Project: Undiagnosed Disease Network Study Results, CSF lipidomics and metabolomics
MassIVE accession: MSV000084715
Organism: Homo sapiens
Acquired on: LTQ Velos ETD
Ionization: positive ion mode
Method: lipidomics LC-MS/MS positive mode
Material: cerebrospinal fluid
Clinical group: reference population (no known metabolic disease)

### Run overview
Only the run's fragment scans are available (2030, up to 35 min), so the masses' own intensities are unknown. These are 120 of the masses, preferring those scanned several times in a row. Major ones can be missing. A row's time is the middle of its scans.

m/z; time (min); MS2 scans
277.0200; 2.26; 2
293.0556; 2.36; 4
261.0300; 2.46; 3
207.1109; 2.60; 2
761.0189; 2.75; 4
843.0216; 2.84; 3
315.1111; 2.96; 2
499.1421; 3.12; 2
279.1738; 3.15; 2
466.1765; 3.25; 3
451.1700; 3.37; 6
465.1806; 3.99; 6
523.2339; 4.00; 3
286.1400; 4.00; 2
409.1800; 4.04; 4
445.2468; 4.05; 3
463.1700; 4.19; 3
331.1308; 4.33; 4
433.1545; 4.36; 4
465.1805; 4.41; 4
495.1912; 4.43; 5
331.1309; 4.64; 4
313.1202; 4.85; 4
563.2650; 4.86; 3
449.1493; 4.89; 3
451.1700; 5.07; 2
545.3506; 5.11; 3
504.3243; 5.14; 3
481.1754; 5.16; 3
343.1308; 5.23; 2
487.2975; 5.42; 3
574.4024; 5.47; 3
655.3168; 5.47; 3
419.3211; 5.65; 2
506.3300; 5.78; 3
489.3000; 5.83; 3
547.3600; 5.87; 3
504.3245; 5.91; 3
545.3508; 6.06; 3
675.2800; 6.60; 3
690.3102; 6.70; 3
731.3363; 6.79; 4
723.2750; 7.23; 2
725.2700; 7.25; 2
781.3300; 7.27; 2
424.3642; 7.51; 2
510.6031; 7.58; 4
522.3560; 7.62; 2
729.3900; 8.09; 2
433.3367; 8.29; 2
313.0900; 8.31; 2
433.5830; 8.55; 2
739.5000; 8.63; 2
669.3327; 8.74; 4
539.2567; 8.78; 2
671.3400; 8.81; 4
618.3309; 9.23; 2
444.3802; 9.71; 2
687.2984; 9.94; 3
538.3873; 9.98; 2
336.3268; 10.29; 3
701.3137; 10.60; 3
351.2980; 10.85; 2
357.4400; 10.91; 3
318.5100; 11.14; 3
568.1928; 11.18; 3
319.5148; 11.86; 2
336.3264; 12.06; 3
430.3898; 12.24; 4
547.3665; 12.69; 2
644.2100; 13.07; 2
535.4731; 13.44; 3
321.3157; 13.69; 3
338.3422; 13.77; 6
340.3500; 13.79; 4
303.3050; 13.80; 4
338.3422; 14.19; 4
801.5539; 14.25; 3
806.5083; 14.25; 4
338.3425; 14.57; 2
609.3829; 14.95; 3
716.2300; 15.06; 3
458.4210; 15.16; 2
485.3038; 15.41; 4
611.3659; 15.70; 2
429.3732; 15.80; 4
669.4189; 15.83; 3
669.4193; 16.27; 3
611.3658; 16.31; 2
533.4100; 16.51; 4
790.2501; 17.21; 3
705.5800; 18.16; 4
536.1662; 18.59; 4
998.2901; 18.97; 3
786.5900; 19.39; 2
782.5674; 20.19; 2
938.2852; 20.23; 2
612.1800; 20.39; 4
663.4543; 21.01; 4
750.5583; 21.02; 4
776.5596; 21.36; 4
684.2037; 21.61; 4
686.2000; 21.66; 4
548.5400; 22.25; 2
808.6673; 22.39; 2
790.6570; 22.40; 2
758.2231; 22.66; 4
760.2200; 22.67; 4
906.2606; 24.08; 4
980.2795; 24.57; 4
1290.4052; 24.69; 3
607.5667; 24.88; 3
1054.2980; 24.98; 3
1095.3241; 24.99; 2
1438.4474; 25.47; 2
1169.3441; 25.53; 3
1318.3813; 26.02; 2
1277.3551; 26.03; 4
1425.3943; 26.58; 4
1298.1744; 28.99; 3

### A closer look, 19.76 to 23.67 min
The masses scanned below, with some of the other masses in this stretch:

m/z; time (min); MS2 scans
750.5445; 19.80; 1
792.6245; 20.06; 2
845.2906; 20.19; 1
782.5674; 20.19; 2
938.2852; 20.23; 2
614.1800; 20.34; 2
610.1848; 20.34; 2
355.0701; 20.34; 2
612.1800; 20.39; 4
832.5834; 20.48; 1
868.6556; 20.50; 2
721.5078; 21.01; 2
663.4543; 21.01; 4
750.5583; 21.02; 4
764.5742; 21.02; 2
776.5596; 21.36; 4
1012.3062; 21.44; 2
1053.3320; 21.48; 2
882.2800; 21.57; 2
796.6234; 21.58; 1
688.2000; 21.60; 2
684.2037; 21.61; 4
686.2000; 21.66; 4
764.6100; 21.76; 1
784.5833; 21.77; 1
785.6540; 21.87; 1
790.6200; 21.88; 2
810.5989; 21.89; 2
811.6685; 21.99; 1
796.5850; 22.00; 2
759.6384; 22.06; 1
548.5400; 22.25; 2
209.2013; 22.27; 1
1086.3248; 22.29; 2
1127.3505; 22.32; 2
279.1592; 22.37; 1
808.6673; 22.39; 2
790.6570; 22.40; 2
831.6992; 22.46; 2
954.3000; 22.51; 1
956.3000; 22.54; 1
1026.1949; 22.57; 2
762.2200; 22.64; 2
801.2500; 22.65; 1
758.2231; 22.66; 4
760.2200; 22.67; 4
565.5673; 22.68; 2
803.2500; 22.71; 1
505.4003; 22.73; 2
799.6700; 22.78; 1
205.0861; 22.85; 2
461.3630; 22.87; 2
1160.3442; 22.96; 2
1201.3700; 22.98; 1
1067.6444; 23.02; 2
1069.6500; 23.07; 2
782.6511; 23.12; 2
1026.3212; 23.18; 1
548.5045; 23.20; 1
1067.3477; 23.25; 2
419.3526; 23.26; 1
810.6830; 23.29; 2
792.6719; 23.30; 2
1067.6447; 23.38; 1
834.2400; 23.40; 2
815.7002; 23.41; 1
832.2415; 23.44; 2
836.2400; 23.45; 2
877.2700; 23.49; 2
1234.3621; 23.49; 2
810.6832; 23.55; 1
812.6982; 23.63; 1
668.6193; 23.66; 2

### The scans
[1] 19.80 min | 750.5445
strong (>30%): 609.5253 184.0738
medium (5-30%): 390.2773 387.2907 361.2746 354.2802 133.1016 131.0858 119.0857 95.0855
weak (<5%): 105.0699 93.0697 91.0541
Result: The ion is C43H77NO7P+. (p = 0.99). Likely class: Glycerophospholipids.
Peaks:
  91.0541 = C7H7+
  93.0697 = C7H9+
  95.0855 = C7H11+
  105.0699 = C8H9+
  119.0857 = C9H11+
  131.0858 = C10H11+
  133.1016 = C10H13+
  184.0738 = C5H15NO4P+
  354.2802 = C24H36NO+
  361.2746 = C23H37O3+
  387.2907 = C25H39O3+
  390.2773 = C20H41NO4P+
  609.5253 = C41H69O3+

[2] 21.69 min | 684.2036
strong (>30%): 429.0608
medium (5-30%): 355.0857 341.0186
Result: Reads as siloxane background ion. A better scan would help confirm this. (p = 0.93)

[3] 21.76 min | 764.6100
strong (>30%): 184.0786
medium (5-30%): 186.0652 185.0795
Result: Tentative composition C42H85NO8P+. The selected precursor is its M+2 isotope peak.

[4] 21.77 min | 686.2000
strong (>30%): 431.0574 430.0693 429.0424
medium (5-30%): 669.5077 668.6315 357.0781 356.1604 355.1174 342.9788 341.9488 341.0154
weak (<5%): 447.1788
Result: Reads as siloxane background ion. A better scan would help confirm this. (p = 0.93)

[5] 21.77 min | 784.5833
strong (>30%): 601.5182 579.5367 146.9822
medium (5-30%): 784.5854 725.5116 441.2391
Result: Tentative composition C42H84NNaO8P+. (p = 0.63). Likely class: Glycerophospholipids.
Peaks:
  146.9822 = C2H5NaO4P+
  441.2391 = C21H39NaO6P+
  579.5367 = C37H71O4+
  725.5116 = C39H75NaO8P+
  784.5854 = C42H84NNaO8P+ (precursor)

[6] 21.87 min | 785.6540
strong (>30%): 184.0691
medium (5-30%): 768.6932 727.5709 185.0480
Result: The ion is C45H90N2O6P+.

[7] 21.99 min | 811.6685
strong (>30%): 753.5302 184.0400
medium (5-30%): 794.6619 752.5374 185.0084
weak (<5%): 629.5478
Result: Tentative composition C47H92N2O6P+. A better scan would help confirm this.

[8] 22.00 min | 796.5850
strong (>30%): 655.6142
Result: The ion is C45H83NO8P+. A better scan would help confirm this.

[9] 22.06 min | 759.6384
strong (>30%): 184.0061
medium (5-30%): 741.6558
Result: Tentative composition C43H88N2O6P+. A better scan would help confirm this.

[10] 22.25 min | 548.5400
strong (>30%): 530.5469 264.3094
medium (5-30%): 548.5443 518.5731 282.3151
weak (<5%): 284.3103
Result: The ion is C36H70NO2+. A better scan would help confirm this. Much of the strong signal is not assigned to this ion.

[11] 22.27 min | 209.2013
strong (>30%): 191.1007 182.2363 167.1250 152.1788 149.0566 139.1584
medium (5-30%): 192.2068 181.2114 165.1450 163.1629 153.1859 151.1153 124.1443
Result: The ion is C13H25N2+. A better scan would help confirm this.

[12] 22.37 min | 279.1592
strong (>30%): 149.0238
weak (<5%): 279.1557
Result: C16H23O4+; most likely C16H22O4 as [M+H]+. No structure assigned. (p = 0.78). Likely class: Benzene and substituted derivatives.
Structure candidates for C16H22O4 [M+H]+, most likely first:
  Dibutyl phthalate, CCCCOC(=O)c1ccccc1C(=O)OCCCC: 30%
  Diisobutyl phthalate, CC(C)COC(=O)c1ccccc1C(=O)OCC(C)C: 6%
  Octyl hydrogen phthalate, CCCCCCCCOC(=O)c1ccccc1C(=O)O: 5%
  none of these: 59%
Peaks:
  149.0238 = C8H5O3+

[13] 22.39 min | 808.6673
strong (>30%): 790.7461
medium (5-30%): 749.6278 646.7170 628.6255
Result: Tentative composition C48H90NO8+. Much of the strong signal is not assigned to this ion.

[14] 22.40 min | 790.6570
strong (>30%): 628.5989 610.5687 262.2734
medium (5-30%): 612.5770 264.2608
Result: A weak lead: HexCer 42:3;O2, C48H89NO8, [M+H-H2O]+. A better scan would help confirm this. (p = 0.53).
Peaks:
  610.5687 = C42H74O2+•

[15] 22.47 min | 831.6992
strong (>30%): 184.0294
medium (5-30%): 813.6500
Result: C47H96N2O7P+; most likely C47H95N2O7P as [M+H]+. No structure assigned. A better scan would help confirm this. (p = 0.77).
Peaks:
  184.0294 = C8H9O3P+•

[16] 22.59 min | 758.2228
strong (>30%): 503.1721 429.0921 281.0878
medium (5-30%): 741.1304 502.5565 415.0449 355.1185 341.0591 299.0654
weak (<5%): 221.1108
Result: Reads as siloxane background ion. A better scan would help confirm this. (p = 0.93)

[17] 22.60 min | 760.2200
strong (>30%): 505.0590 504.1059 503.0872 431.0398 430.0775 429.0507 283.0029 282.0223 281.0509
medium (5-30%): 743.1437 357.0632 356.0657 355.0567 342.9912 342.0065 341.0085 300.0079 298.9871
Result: Reads as siloxane background ion. A better scan would help confirm this. (p = 0.93)

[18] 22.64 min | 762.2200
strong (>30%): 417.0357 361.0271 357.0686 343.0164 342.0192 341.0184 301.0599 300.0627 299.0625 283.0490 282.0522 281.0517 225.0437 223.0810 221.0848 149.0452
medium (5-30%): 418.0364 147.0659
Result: Low-mass fragments fit 149.0452 C5H9O5+, 147.0659 C6H11O4+.

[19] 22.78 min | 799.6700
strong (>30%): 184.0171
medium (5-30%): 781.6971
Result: C46H92N2O6P+; most likely C46H91N2O6P as [M+H]+. No structure assigned. A better scan would help confirm this. (p = 0.86).
Peaks:
  184.0171 = C7H7NO3P+

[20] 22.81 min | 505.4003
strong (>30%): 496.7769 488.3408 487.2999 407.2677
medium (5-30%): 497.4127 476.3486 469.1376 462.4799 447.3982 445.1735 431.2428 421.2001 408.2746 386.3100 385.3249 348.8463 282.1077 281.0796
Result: Tentative composition C30H53N2O4+. A better scan would help confirm this.

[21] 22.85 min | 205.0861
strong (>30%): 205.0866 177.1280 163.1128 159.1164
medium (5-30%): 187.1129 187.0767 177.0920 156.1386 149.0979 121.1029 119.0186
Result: Tentative composition C12H13O3+. A better scan would help confirm this.

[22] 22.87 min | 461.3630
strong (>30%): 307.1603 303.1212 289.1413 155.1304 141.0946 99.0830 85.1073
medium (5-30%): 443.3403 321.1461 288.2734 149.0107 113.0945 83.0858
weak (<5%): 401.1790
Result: The ion is C29H49O4+. A better scan would help confirm this. Much of the strong signal is not assigned to this ion.

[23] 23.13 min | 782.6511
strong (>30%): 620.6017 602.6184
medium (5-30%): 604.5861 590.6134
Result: Tentative composition C46H88NO8+.

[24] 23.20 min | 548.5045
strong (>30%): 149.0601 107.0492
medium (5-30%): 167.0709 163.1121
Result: Likely Irganox 1076, CCCCCCCCCCCCCCCCCCOC(=O)CCc1cc(C(C)(C)C)c(O)c(C(C)(C)C)c1 or a close isomer (C35H62O3, [M+NH4]+). (p = 0.81). Likely class: Fatty Acyls.
Peaks:
  107.0492 = C7H7O+
  149.0601 = C9H9O2+
  163.1121 = C11H15O+
  167.0709 = C9H11O3+

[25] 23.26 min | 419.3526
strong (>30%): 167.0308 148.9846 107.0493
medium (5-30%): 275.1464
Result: Tentative composition C27H47O3+. Much of the strong signal is not assigned to this ion.

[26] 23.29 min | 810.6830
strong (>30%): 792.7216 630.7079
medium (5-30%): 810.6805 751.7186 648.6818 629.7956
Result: Tentative composition C48H92NO8+. A better scan would help confirm this. Much of the strong signal is not assigned to this ion.

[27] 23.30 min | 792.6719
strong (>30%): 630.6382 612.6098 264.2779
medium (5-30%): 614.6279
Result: A weak lead: HexCer 42:2;O2, C48H91NO8, [M+H-H2O]+. A better scan would help confirm this. (p = 0.69).
Peaks:
  612.6098 = C42H78NO+

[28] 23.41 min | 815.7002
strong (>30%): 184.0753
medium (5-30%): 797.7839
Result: C47H96N2O6P+; most likely C47H95N2O6P as [M+H]+. No structure assigned. (p = 0.92). Likely class: Sphingolipids.
Peaks:
  184.0753 = C12H10NO+

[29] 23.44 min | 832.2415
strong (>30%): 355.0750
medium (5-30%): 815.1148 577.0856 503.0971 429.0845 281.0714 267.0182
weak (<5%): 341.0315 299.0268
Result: Reads as siloxane background ion. A better scan would help confirm this. (p = 0.93)

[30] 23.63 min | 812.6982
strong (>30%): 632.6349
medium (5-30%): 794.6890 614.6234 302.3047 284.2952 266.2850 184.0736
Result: A weak lead: HexCer 42:1;O2, C48H93NO8, [M+H]+. (p = 0.61).
Peaks:
  266.2850 = C18H36N+
  284.2952 = C18H38NO+
  614.6234 = C42H80NO+
  632.6349 = C42H82NO2+
  794.6890 = C48H92NO7+

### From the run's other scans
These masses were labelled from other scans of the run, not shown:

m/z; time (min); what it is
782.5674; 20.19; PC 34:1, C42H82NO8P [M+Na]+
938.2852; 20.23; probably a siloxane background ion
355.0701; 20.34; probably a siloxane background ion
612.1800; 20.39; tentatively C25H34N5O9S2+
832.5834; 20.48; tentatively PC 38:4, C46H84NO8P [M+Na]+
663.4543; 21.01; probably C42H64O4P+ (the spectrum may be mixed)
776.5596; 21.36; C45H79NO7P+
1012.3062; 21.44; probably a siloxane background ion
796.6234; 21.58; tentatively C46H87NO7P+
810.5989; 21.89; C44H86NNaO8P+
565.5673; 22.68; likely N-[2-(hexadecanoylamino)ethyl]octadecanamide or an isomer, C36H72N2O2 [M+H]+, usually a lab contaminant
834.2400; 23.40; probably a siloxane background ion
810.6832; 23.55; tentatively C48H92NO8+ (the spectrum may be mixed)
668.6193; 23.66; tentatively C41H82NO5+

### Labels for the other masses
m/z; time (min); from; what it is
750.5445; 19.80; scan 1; C43H77NO7P+
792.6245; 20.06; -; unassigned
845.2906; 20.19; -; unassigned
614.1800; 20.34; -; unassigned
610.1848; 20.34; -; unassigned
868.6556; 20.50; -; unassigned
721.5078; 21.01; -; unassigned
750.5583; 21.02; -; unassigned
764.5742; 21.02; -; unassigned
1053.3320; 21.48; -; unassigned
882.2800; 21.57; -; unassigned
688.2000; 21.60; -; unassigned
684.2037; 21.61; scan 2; probably a siloxane background ion
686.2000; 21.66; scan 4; probably a siloxane background ion
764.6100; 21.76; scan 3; perhaps an isotope peak of C42H85NO8P+
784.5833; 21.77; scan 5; tentatively C42H84NNaO8P+
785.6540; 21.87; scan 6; probably C45H90N2O6P+
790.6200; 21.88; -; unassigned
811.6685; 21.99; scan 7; tentatively C47H92N2O6P+
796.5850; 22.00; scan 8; probably C45H83NO8P+
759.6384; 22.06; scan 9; tentatively C43H88N2O6P+
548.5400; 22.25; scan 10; probably C36H70NO2+ (the spectrum may be mixed)
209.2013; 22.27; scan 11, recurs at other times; probably C13H25N2+ (perhaps background, or a peak's tail)
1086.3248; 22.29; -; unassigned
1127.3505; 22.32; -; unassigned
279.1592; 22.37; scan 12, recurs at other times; probably C16H22O4 [M+H]+ (perhaps background, or a peak's tail)
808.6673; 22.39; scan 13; tentatively C48H90NO8+ (the spectrum may be mixed)
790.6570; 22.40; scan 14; tentatively HexCer 42:3;O2, C48H89NO8 [M+H-H2O]+
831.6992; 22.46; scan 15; probably C47H95N2O7P [M+H]+
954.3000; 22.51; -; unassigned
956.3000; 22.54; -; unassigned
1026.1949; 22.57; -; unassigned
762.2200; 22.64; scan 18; unassigned
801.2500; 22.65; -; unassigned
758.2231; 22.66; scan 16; probably a siloxane background ion
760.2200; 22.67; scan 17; probably a siloxane background ion
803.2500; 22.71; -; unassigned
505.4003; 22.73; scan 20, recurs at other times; tentatively C30H53N2O4+ (perhaps background, or a peak's tail)
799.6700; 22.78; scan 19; probably C46H91N2O6P [M+H]+
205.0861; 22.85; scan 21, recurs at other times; tentatively C12H13O3+ (perhaps background, or a peak's tail)
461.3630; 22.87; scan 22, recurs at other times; probably C29H49O4+ (the spectrum may be mixed) (perhaps background, or a peak's tail)
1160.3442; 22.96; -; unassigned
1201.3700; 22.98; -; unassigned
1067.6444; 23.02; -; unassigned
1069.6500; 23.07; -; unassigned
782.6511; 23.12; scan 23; tentatively C46H88NO8+
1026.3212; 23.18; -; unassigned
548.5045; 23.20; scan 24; likely Irganox 1076 or an isomer, C35H62O3 [M+NH4]+, usually a lab contaminant
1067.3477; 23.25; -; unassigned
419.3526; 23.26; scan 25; tentatively C27H47O3+ (the spectrum may be mixed)
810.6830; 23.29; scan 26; tentatively C48H92NO8+ (the spectrum may be mixed)
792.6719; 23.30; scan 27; tentatively HexCer 42:2;O2, C48H91NO8 [M+H-H2O]+
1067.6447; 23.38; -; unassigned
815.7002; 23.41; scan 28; probably C47H95N2O6P [M+H]+
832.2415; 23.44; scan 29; probably a siloxane background ion
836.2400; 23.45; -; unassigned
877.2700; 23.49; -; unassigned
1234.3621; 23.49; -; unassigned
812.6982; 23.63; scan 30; tentatively HexCer 42:1;O2, C48H93NO8 [M+H]+